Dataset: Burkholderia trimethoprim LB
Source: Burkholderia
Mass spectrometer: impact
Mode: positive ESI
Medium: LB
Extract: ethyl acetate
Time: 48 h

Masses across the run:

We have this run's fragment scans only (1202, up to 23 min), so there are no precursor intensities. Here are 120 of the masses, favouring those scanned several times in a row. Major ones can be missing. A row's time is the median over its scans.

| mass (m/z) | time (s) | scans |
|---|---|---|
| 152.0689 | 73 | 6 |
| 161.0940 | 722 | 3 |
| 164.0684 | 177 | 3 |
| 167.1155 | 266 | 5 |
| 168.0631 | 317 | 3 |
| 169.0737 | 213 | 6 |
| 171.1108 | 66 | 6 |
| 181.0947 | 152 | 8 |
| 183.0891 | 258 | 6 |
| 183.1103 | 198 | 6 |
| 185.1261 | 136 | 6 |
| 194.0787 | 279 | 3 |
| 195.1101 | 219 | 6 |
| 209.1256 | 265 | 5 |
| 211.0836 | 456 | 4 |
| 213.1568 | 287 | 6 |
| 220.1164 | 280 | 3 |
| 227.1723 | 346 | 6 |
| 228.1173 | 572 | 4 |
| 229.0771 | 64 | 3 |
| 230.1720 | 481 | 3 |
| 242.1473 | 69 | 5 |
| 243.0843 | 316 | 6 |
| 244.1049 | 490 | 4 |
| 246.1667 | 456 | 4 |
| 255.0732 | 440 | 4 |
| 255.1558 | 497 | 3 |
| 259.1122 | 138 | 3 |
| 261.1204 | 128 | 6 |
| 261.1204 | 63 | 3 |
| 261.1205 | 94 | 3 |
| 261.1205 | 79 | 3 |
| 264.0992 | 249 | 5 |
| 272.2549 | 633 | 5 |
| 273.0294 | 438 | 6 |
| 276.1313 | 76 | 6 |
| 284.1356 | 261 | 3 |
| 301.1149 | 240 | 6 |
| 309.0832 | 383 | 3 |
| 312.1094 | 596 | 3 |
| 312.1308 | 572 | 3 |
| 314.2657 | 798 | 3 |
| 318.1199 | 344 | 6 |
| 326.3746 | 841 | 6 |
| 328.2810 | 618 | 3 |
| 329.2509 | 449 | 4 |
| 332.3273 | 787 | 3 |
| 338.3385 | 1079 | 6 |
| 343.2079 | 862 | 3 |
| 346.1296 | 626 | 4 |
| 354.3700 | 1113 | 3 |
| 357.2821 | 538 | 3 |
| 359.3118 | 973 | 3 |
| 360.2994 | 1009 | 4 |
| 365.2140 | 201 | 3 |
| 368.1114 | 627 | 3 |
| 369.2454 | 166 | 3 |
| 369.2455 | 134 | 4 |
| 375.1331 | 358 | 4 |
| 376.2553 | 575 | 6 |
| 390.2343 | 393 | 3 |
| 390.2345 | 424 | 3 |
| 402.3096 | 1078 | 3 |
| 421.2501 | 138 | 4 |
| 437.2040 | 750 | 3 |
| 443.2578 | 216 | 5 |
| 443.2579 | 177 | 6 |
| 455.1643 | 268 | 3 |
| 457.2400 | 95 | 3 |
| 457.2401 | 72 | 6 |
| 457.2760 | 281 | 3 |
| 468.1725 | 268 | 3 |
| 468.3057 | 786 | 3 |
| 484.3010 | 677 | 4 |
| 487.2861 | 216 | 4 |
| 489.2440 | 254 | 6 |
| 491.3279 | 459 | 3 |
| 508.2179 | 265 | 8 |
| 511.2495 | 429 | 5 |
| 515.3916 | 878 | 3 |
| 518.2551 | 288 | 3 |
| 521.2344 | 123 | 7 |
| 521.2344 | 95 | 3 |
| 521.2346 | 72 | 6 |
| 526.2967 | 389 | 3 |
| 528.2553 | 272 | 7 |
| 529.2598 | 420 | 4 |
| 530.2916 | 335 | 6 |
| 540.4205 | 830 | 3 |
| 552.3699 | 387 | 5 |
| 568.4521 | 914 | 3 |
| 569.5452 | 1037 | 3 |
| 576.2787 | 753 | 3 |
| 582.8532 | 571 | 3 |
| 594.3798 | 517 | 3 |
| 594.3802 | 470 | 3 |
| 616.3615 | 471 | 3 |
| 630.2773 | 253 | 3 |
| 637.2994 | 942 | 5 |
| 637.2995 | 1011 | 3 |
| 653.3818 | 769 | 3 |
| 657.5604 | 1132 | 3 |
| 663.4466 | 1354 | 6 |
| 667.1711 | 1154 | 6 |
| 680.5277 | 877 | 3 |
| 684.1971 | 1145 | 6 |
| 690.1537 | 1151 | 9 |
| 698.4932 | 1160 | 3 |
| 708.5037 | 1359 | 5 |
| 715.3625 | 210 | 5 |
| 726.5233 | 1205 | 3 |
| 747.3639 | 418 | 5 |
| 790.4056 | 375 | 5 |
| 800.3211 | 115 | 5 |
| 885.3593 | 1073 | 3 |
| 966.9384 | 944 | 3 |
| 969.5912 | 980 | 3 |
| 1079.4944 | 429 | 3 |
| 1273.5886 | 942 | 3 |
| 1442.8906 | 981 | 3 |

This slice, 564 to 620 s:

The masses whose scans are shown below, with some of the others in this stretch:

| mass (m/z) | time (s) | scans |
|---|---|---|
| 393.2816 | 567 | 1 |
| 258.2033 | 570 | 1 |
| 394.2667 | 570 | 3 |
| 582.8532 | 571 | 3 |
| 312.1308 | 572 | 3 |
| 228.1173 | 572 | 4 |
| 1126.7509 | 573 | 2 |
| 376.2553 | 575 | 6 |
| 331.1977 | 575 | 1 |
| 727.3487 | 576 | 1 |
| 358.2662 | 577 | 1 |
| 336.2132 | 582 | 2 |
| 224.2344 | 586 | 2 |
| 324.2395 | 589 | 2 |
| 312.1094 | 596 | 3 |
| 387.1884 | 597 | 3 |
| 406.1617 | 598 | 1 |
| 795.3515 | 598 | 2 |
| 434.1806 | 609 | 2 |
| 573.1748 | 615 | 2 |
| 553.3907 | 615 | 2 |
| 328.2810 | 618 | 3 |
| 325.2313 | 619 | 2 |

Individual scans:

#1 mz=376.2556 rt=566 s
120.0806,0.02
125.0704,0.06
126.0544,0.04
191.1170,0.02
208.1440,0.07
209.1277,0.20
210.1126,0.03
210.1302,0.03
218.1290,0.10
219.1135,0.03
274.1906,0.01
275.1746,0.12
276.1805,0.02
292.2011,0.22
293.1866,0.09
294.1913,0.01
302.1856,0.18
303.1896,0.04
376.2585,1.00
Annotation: Likely CC(C)(C)C(=O)Nc1cc(NC(=O)C(C)(C)C)cc(NC(=O)C(C)(C)C)c1 (C21H33N3O3, [M+H]+). Class: Benzene and substituted derivatives.
Possible structures for C21H33N3O3 [M+H]+ (probability):
- CC(C)(C)C(=O)Nc1cc(NC(=O)C(C)(C)C)cc(NC(=O)C(C)(C)C)c1, p=0.71
- not listed, p=0.29
Peaks:
- 376.2585 C21H34N3O3+ (precursor)
- 302.1856 C17H24N3O2+ loss of C4H10O
- 293.1866 C16H25N2O3+ loss of C5H9N
- 292.2011 C16H26N3O2+ from *Nc1cc(NC(=O)C(C)(C)C)cc(NC(=O)C(C)(C)C)c1
- 275.1746 C16H23N2O2+ from *c1cc(NC(=O)C(C)(C)C)cc(NC(=O)C(C)(C)C)c1
- 274.1906 C16H24N3O+
- 219.1135 C12H15N2O2+
- 218.1290 C12H16N3O+
- 210.1126 C11H16NO3+
- 209.1277 C11H17N2O2+
- 208.1440 C11H18N3O+
- 191.1170 C11H15N2O+
- 126.0544 C6H8NO2+
- 125.0704 C6H9N2O+
- 120.0806 C8H10N+

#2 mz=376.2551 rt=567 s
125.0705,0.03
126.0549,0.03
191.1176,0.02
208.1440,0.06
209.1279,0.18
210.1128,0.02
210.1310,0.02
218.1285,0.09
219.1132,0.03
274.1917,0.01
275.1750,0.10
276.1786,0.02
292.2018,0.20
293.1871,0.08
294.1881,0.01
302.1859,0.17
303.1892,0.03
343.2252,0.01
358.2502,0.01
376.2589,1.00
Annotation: Likely CC(C)(C)C(=O)Nc1cc(NC(=O)C(C)(C)C)cc(NC(=O)C(C)(C)C)c1 (C21H33N3O3, [M+H]+). Class: Benzene and substituted derivatives.
Possible structures for C21H33N3O3 [M+H]+ (probability):
- CC(C)(C)C(=O)Nc1cc(NC(=O)C(C)(C)C)cc(NC(=O)C(C)(C)C)c1, p=0.71
- not listed, p=0.29
Peaks:
- 376.2589 C21H34N3O3+ (precursor)
- 302.1859 C17H24N3O2+ loss of C4H10O
- 292.2018 C16H26N3O2+ from *Nc1cc(NC(=O)C(C)(C)C)cc(NC(=O)C(C)(C)C)c1
- 275.1750 C16H23N2O2+ from *c1cc(NC(=O)C(C)(C)C)cc(NC(=O)C(C)(C)C)c1
- 274.1917 C16H24N3O+
- 219.1132 C12H15N2O2+
- 218.1285 C12H16N3O+
- 210.1128 C11H16NO3+
- 209.1279 C11H17N2O2+
- 208.1440 C11H18N3O+
- 191.1176 C11H15N2O+
- 126.0549 C6H8NO2+
- 125.0705 C6H9N2O+

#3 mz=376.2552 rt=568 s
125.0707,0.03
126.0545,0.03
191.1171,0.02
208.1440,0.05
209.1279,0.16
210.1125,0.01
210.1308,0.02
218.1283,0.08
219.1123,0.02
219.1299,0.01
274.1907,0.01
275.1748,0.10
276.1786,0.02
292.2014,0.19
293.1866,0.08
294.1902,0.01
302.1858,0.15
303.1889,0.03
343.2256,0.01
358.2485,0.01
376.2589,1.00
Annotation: Likely CC(C)(C)C(=O)Nc1cc(NC(=O)C(C)(C)C)cc(NC(=O)C(C)(C)C)c1 (C21H33N3O3, [M+H]+). Class: Benzene and substituted derivatives.
Possible structures for C21H33N3O3 [M+H]+ (probability):
- CC(C)(C)C(=O)Nc1cc(NC(=O)C(C)(C)C)cc(NC(=O)C(C)(C)C)c1, p=0.71
- not listed, p=0.29
Peaks:
- 376.2589 C21H34N3O3+ (precursor)
- 302.1858 C17H24N3O2+ loss of C4H10O
- 293.1866 C16H25N2O3+ loss of C5H9N
- 292.2014 C16H26N3O2+ from *Nc1cc(NC(=O)C(C)(C)C)cc(NC(=O)C(C)(C)C)c1
- 275.1748 C16H23N2O2+ from *c1cc(NC(=O)C(C)(C)C)cc(NC(=O)C(C)(C)C)c1
- 274.1907 C16H24N3O+
- 219.1123 C12H15N2O2+
- 218.1283 C12H16N3O+
- 210.1125 C11H16NO3+
- 209.1279 C11H17N2O2+
- 208.1440 C11H18N3O+
- 191.1171 C11H15N2O+
- 126.0545 C6H8NO2+
- 125.0707 C6H9N2O+

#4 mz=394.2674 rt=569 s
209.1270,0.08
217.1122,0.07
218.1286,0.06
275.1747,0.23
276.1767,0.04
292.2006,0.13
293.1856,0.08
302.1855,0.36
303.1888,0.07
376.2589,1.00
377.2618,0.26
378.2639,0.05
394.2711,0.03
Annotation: C21H36N3O4+; most likely C21H35N3O4 as [M+H]+. No structure assigned.
Possible structures for C21H35N3O4 [M+H]+ (probability):
- CC(C)(C)C(=O)NCC1OC(Cc2cc(CN3CCCCC3)on2)CCC1O (in silico), p=0.10
- not listed, p=0.90
Peaks:
- 394.2711 C21H36N3O4+ (precursor)
- 376.2589 C21H34N3O3+ loss of H2O
- 293.1856 C16H25N2O3+
- 292.2006 C16H26N3O2+
- 275.1747 C16H23N2O2+
- 218.1286 C12H16N3O+
- 209.1270 C11H17N2O2+

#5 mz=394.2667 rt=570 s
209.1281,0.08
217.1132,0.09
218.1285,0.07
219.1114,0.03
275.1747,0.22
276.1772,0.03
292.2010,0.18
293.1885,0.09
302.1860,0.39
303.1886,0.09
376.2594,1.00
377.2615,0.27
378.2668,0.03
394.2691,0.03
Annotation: C21H36N3O4+; most likely C21H35N3O4 as [M+H]+. No structure assigned.
Possible structures for C21H35N3O4 [M+H]+ (probability):
- CC(C)(C)C(=O)NCC1OC(Cc2cc(CN3CCCCC3)on2)CCC1O (in silico), p=0.10
- not listed, p=0.90
Peaks:
- 394.2691 C21H36N3O4+ (precursor)
- 376.2594 C21H34N3O3+ loss of H2O
- 292.2010 C16H26N3O2+
- 275.1747 C16H23N2O2+
- 218.1285 C12H16N3O+
- 209.1281 C11H17N2O2+

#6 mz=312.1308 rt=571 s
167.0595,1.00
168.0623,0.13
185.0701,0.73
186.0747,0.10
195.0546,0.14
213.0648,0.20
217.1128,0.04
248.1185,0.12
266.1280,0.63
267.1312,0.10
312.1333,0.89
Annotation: Tentatively CC(C)C(NC(=O)c1cc2c(cn1)[nH]c1ccccc12)C(=O)O (C17H17N3O3, [M+H]+).
Possible structures for C17H17N3O3 [M+H]+ (probability):
- CC(C)C(NC(=O)c1cc2c(cn1)[nH]c1ccccc12)C(=O)O, p=0.58
- CC(C)C(NC(=O)c1nccc2c1[nH]c1ccccc12)C(=O)O (in silico), p=0.05
- not listed, p=0.37
Peaks:
- 312.1333 C17H18N3O3+ (precursor)
- 266.1280 C16H16N3O+ loss of CH2O2
- 248.1185 C16H14N3+ loss of CH2O2 + H2O
- 213.0648 C12H9N2O2+ loss of C5H9NO
- 195.0546 C12H7N2O+
- 185.0701 C11H9N2O+
- 167.0595 C11H7N2+

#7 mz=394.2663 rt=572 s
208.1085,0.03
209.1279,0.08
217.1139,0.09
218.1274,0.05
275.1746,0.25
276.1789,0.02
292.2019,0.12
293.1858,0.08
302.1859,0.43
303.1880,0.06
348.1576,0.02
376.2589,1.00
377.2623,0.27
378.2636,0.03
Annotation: C21H36N3O4+; most likely C21H35N3O4 as [M+H]+. No structure assigned.
Possible structures for C21H35N3O4 [M+H]+ (probability):
- CC(C)(C)C(=O)NCC1OC(Cc2cc(CN3CCCCC3)on2)CCC1O (in silico), p=0.10
- not listed, p=0.90
Peaks:
- 376.2589 C21H34N3O3+ loss of H2O
- 293.1858 C16H25N2O3+
- 292.2019 C16H26N3O2+
- 275.1746 C16H23N2O2+
- 218.1274 C12H16N3O+
- 209.1279 C11H17N2O2+

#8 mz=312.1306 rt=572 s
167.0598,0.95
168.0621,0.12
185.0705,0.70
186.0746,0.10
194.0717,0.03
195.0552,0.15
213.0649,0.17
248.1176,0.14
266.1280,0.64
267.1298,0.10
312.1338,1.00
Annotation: Tentatively CC(C)C(NC(=O)c1cc2c(cn1)[nH]c1ccccc12)C(=O)O (C17H17N3O3, [M+H]+).
Possible structures for C17H17N3O3 [M+H]+ (probability):
- CC(C)C(NC(=O)c1cc2c(cn1)[nH]c1ccccc12)C(=O)O, p=0.58
- CC(C)C(NC(=O)c1nccc2c1[nH]c1ccccc12)C(=O)O (in silico), p=0.05
- not listed, p=0.37
Peaks:
- 312.1338 C17H18N3O3+ (precursor)
- 266.1280 C16H16N3O+ loss of CH2O2
- 248.1176 C16H14N3+ loss of CH2O2 + H2O
- 213.0649 C12H9N2O2+ loss of C5H9NO
- 195.0552 C12H7N2O+
- 185.0705 C11H9N2O+
- 167.0598 C11H7N2+

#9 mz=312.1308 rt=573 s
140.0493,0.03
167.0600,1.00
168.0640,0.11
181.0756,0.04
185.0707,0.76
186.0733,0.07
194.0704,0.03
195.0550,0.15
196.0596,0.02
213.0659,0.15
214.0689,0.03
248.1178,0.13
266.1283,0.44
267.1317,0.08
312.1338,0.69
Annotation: Tentatively CC(C)C(NC(=O)c1cc2c(cn1)[nH]c1ccccc12)C(=O)O (C17H17N3O3, [M+H]+).
Possible structures for C17H17N3O3 [M+H]+ (probability):
- CC(C)C(NC(=O)c1cc2c(cn1)[nH]c1ccccc12)C(=O)O, p=0.58
- CC(C)C(NC(=O)c1nccc2c1[nH]c1ccccc12)C(=O)O (in silico), p=0.05
- not listed, p=0.37
Peaks:
- 312.1338 C17H18N3O3+ (precursor)
- 266.1283 C16H16N3O+ loss of CH2O2
- 248.1178 C16H14N3+ loss of CH2O2 + H2O
- 213.0659 C12H9N2O2+ loss of C5H9NO
- 195.0550 C12H7N2O+
- 185.0707 C11H9N2O+
- 167.0600 C11H7N2+

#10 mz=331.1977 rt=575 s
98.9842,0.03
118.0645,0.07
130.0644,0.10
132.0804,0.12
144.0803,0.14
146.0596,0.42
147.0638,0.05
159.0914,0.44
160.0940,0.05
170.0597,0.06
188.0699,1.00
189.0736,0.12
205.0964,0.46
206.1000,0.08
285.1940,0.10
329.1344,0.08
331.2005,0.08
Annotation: Likely Trp-C8:0, CCCCCCCC(=O)NC(Cc1c[nH]c2ccccc12)C(=O)O (C19H26N2O3, [M+H]+). Class: Carboxylic acids and derivatives.
Possible structures for C19H26N2O3 [M+H]+ (probability):
- Trp-C8:0, CCCCCCCC(=O)NC(Cc1c[nH]c2ccccc12)C(=O)O, p=0.88
- not listed, p=0.12
Peaks:
- 331.2005 C19H27N2O3+ (precursor)
- 285.1940 C18H25N2O+ loss of CH2O2
- 205.0964 C11H13N2O2+ from *NC(Cc1c[nH]c2ccccc12)C(=O)O
- 188.0699 C11H10NO2+ from *C(Cc1c[nH]c2ccccc12)C(=O)O
- 170.0597 C11H8NO+
- 159.0914 C10H11N2+ tryptophan immonium
- 146.0596 C9H8NO+
- 144.0803 C10H10N+
- 132.0804 C9H10N+ from *Cc1c[nH]c2ccccc12
- 130.0644 C9H8N+ indolylmethyl (quinolinium)
- 118.0645 C8H8N+ from *c1c[nH]c2ccccc12

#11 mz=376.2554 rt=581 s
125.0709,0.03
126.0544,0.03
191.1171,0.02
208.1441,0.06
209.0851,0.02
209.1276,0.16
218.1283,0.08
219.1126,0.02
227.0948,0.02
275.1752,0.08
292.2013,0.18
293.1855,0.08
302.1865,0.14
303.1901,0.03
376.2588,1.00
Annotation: This mass peaks at the same time as that of scan 4, and together they fit one molecule, C21H35N3O4, as [M+H]+ there and [M+H-H2O]+ here. Without that clue: Likely CC(C)(C)C(=O)Nc1cc(NC(=O)C(C)(C)C)cc(NC(=O)C(C)(C)C)c1 (C21H33N3O3, [M+H]+). Class: Benzene and substituted derivatives.
Possible structures for C21H33N3O3 [M+H]+ (probability):
- CC(C)(C)C(=O)Nc1cc(NC(=O)C(C)(C)C)cc(NC(=O)C(C)(C)C)c1, p=0.71
- not listed, p=0.29
Peaks:
- 376.2588 C21H34N3O3+ (precursor)
- 302.1865 C17H24N3O2+ loss of C4H10O
- 293.1855 C16H25N2O3+ loss of C5H9N
- 292.2013 C16H26N3O2+ from *Nc1cc(NC(=O)C(C)(C)C)cc(NC(=O)C(C)(C)C)c1
- 275.1752 C16H23N2O2+ from *c1cc(NC(=O)C(C)(C)C)cc(NC(=O)C(C)(C)C)c1
- 219.1126 C12H15N2O2+
- 218.1283 C12H16N3O+
- 209.1276 C11H17N2O2+
- 208.1441 C11H18N3O+
- 191.1171 C11H15N2O+
- 126.0544 C6H8NO2+
- 125.0709 C6H9N2O+

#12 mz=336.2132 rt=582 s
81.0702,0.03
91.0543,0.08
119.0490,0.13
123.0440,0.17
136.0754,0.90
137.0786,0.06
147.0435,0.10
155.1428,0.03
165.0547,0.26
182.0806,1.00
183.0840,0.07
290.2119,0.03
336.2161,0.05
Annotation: Likely C10:0 N-Acyl Tyrosine, CCCCCCCCCC(=O)NC(Cc1ccc(O)cc1)C(=O)O (C19H29NO4, [M+H]+). Class: Carboxylic acids and derivatives.
Possible structures for C19H29NO4 [M+H]+ (probability):
- C10:0 N-Acyl Tyrosine, CCCCCCCCCC(=O)NC(Cc1ccc(O)cc1)C(=O)O, p=0.77
- not listed, p=0.23
Peaks:
- 336.2161 C19H30NO4+ (precursor)
- 182.0806 C9H12NO3+ from *NC(Cc1ccc(O)cc1)C(=O)O
- 165.0547 C9H9O3+ from *C(Cc1ccc(O)cc1)C(=O)O
- 147.0435 C9H7O2+
- 136.0754 C8H10NO+ tyrosine immonium
- 123.0440 C7H7O2+
- 119.0490 C8H7O+
- 91.0543 C7H7+ benzyl/tropylium

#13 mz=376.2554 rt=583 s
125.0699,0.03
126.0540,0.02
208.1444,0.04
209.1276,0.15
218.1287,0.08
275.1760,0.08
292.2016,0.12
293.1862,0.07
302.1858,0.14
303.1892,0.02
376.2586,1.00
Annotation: This mass peaks at the same time as that of scan 4, and the two masses fit one molecule, C21H35N3O4, as [M+H]+ there and [M+H-H2O]+ here. Going by this scan only: Likely CC(C)(C)C(=O)Nc1cc(NC(=O)C(C)(C)C)cc(NC(=O)C(C)(C)C)c1 (C21H33N3O3, [M+H]+). Class: Benzene and substituted derivatives.
Possible structures for C21H33N3O3 [M+H]+ (probability):
- CC(C)(C)C(=O)Nc1cc(NC(=O)C(C)(C)C)cc(NC(=O)C(C)(C)C)c1, p=0.71
- not listed, p=0.29
Peaks:
- 376.2586 C21H34N3O3+ (precursor)
- 302.1858 C17H24N3O2+ loss of C4H10O
- 293.1862 C16H25N2O3+ loss of C5H9N
- 292.2016 C16H26N3O2+ from *Nc1cc(NC(=O)C(C)(C)C)cc(NC(=O)C(C)(C)C)c1
- 275.1760 C16H23N2O2+ from *c1cc(NC(=O)C(C)(C)C)cc(NC(=O)C(C)(C)C)c1
- 218.1287 C12H16N3O+
- 209.1276 C11H17N2O2+
- 208.1444 C11H18N3O+
- 126.0540 C6H8NO2+
- 125.0699 C6H9N2O+

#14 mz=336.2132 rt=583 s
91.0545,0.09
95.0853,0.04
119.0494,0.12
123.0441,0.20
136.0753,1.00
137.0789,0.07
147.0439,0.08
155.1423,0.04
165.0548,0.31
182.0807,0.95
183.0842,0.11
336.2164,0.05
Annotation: Likely C10:0 N-Acyl Tyrosine, CCCCCCCCCC(=O)NC(Cc1ccc(O)cc1)C(=O)O (C19H29NO4, [M+H]+). Class: Carboxylic acids and derivatives.
Possible structures for C19H29NO4 [M+H]+ (probability):
- C10:0 N-Acyl Tyrosine, CCCCCCCCCC(=O)NC(Cc1ccc(O)cc1)C(=O)O, p=0.77
- not listed, p=0.23
Peaks:
- 336.2164 C19H30NO4+ (precursor)
- 182.0807 C9H12NO3+ from *NC(Cc1ccc(O)cc1)C(=O)O
- 165.0548 C9H9O3+ from *C(Cc1ccc(O)cc1)C(=O)O
- 147.0439 C9H7O2+
- 136.0753 C8H10NO+ tyrosine immonium
- 123.0441 C7H7O2+
- 119.0494 C8H7O+
- 91.0545 C7H7+ benzyl/tropylium

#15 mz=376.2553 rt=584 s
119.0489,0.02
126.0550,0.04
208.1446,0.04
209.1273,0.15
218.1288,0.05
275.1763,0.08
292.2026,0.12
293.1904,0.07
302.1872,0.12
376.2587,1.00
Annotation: This mass peaks at the same time as that of scan 4, and together they fit one molecule, C21H35N3O4, as [M+H]+ there and [M+H-H2O]+ here. From this scan alone: Tentatively CC(C)(C)C(=O)Nc1cc(NC(=O)C(C)(C)C)cc(NC(=O)C(C)(C)C)c1 (C21H33N3O3, [M+H]+). Class: Benzene and substituted derivatives.
Possible structures for C21H33N3O3 [M+H]+ (probability):
- CC(C)(C)C(=O)Nc1cc(NC(=O)C(C)(C)C)cc(NC(=O)C(C)(C)C)c1, p=0.70
- not listed, p=0.30
Peaks:
- 376.2587 C21H34N3O3+ (precursor)
- 302.1872 C17H24N3O2+ loss of C4H10O
- 292.2026 C16H26N3O2+ loss of C5H8O
- 275.1763 C16H23N2O2+
- 218.1288 C12H16N3O+
- 209.1273 C11H17N2O2+
- 208.1446 C11H18N3O+
- 126.0550 C6H8NO2+
- 119.0489 C8H7O+

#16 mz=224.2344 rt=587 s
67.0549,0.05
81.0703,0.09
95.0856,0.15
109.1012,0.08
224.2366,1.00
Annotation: Ion formula C15H30N+; adduct and structure open.
Peaks:
- 224.2366 C15H30N+ (precursor)
- 109.1012 C8H13+
- 95.0856 C7H11+
- 81.0703 C6H9+
- 67.0549 C5H7+

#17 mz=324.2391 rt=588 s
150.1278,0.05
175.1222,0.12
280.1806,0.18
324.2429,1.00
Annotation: Likely 4-[4-(diethylamino)benzenecarboximidoyl]-N,N-diethylaniline, CCN(CC)c1ccc(C(=N)c2ccc(N(CC)CC)cc2)cc1 (C21H29N3, [M+H]+). Class: Benzene and substituted derivatives.
Possible structures for C21H29N3 [M+H]+ (probability):
- 4-[4-(diethylamino)benzenecarboximidoyl]-N,N-diethylaniline, CCN(CC)c1ccc(C(=N)c2ccc(N(CC)CC)cc2)cc1, p=0.72
- 4-[[4-(diethylamino)phenyl]iminomethyl]-N,N-diethylaniline, CCN(CC)c1ccc(C=Nc2ccc(N(CC)CC)cc2)cc1, p=0.03
- not listed, p=0.25
Peaks:
- 324.2429 C21H30N3+ (precursor)
- 280.1806 C18H22N3+ loss of C3H8
- 175.1222 C11H15N2+ from *C(=N)c1ccc(N(CC)CC)cc1
- 150.1278 C10H16N+ from *c1ccc(N(CC)CC)cc1

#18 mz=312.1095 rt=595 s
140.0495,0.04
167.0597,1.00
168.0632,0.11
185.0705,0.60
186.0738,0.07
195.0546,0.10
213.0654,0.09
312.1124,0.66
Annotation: C20H14N3O+; most likely C20H13N3O as [M+H]+. No structure assigned.
Possible structures for C20H13N3O [M+H]+ (probability):
- (1H-Indol-3-yl)(9H-pyrido[3,4-b]indol-1-yl)methanone, O=C(c1c[nH]c2ccccc12)c1nccc2c1[nH]c1ccccc12, p=0.50
- Marinoquinoline F, O=C(c1c[nH]c2ccccc12)c1nc2ccccc2c2cc[nH]c12, p=0.12
- not listed, p=0.38
Peaks:
- 312.1124 C20H14N3O+ (precursor)
- 195.0546 C12H7N2O+
- 185.0705 C11H9N2O+
- 167.0597 C11H7N2+
- 140.0495 C10H6N+

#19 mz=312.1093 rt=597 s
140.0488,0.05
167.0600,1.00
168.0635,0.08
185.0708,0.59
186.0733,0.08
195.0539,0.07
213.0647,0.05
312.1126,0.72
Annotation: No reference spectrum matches. No formula scored well.

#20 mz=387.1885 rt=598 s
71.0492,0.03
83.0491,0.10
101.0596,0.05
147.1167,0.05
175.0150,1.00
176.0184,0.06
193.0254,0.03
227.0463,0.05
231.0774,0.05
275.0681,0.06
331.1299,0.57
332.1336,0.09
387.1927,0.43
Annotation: Tentative composition C21H27N2O5+.
Peaks:
- 387.1927 C21H27N2O5+ (precursor)
- 331.1299 C17H19N2O5+ loss of C4H8
- 275.0681 C13H11N2O5+
- 231.0774 C12H11N2O3+
- 227.0463 C12H7N2O3+
- 147.1167 C11H15+
- 101.0596 C5H9O2+
- 83.0491 C5H7O+

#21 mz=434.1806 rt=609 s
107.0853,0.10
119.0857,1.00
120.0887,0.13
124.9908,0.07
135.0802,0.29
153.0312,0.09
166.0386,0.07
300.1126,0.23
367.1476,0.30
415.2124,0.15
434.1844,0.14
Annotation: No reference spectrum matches. No formula scored well. Small ions: 119.0857 C9H11+, 107.0853 C8H11+.

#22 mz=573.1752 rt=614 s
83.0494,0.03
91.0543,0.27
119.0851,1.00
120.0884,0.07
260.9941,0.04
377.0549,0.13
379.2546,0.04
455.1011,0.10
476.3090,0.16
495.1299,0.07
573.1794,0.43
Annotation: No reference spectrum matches. Tentative formulas, best first: C20H33N2O17+ 0.11. Small ions: 91.0543 C7H7+. Often a marker: 91.0543 (benzyl or tropylium); isomers are possible.

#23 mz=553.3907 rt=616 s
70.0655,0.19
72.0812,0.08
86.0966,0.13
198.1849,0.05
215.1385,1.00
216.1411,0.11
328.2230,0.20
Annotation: C29H53N4O6+; most likely C29H52N4O6 as [M+H]+. No structure assigned. Class: Polypeptides.
Peaks:
- 328.2230 C16H30N3O4+
- 215.1385 C10H19N2O3+
- 198.1849 C12H24NO+
- 86.0966 C5H12N+
- 72.0812 C4H10N+
- 70.0655 C4H8N+

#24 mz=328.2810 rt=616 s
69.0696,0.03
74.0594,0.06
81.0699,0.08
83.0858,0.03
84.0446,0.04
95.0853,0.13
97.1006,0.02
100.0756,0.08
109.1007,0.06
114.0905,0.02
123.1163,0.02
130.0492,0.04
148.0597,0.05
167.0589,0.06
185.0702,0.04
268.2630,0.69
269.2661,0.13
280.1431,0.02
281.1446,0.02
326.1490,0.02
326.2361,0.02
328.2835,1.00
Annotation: Ion formula C19H38NO3+; adduct and structure open.
Peaks:
- 328.2835 C19H38NO3+ (precursor)
- 268.2630 C17H34NO+ loss of C2H4O2
- 130.0492 C5H8NO3+
- 109.1007 C8H13+
- 100.0756 C5H10NO+
- 95.0853 C7H11+
- 84.0446 C4H6NO+
- 83.0858 C6H11+
- 81.0699 C6H9+
- 74.0594 C3H8NO+
- 69.0696 C5H9+

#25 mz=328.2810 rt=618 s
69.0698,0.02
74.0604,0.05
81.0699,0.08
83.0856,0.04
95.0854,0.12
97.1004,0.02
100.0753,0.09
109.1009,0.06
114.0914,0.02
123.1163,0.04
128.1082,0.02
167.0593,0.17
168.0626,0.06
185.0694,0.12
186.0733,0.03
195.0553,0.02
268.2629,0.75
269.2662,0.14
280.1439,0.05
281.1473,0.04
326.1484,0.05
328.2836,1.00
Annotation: Tentative composition C19H38NO3+.
Peaks:
- 328.2836 C19H38NO3+ (precursor)
- 268.2629 C17H34NO+ loss of C2H4O2
- 123.1163 C9H15+
- 109.1009 C8H13+
- 100.0753 C5H10NO+
- 95.0854 C7H11+
- 83.0856 C6H11+
- 81.0699 C6H9+
- 74.0604 C3H8NO+

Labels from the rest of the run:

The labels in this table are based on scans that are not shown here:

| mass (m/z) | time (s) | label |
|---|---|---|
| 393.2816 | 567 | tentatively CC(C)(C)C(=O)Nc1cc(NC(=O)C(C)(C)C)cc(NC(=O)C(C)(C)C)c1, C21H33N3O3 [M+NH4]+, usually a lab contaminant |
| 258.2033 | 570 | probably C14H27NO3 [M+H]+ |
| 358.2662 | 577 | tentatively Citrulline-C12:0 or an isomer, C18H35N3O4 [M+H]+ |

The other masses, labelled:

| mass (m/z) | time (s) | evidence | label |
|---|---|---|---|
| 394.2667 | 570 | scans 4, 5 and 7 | probably C21H35N3O4 [M+H]+ |
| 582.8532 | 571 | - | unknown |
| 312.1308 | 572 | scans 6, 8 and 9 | tentatively CC(C)C(NC(=O)c1cc2c(cn1)[nH]c1ccccc12)C(=O)O, C17H17N3O3 [M+H]+ |
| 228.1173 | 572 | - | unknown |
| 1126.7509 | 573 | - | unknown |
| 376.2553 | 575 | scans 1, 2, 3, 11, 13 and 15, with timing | likely CC(C)(C)C(=O)Nc1cc(NC(=O)C(C)(C)C)cc(NC(=O)C(C)(C)C)c1, C21H33N3O3 [M+H]+, usually a lab contaminant, though it may just be [M+H-H2O]+ of the molecule that gives 394.2667 (C21H35N3O4) |
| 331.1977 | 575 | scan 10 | likely Trp-C8:0, C19H26N2O3 [M+H]+ |
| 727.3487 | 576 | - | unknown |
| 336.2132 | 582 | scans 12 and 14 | likely C10:0 N-Acyl Tyrosine, C19H29NO4 [M+H]+ |
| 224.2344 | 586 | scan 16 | C15H30N+ |
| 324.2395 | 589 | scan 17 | likely 4-[4-(diethylamino)benzenecarboximidoyl]-N,N-diethylaniline, C21H29N3 [M+H]+, usually a lab contaminant |
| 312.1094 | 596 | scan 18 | probably C20H13N3O [M+H]+ |
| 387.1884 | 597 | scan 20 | tentatively C21H27N2O5+ |
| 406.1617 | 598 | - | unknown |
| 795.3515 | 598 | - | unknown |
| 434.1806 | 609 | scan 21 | unknown |
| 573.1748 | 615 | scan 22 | unknown |
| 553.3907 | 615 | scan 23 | probably C29H52N4O6 [M+H]+ |
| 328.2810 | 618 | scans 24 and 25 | C19H38NO3+ |
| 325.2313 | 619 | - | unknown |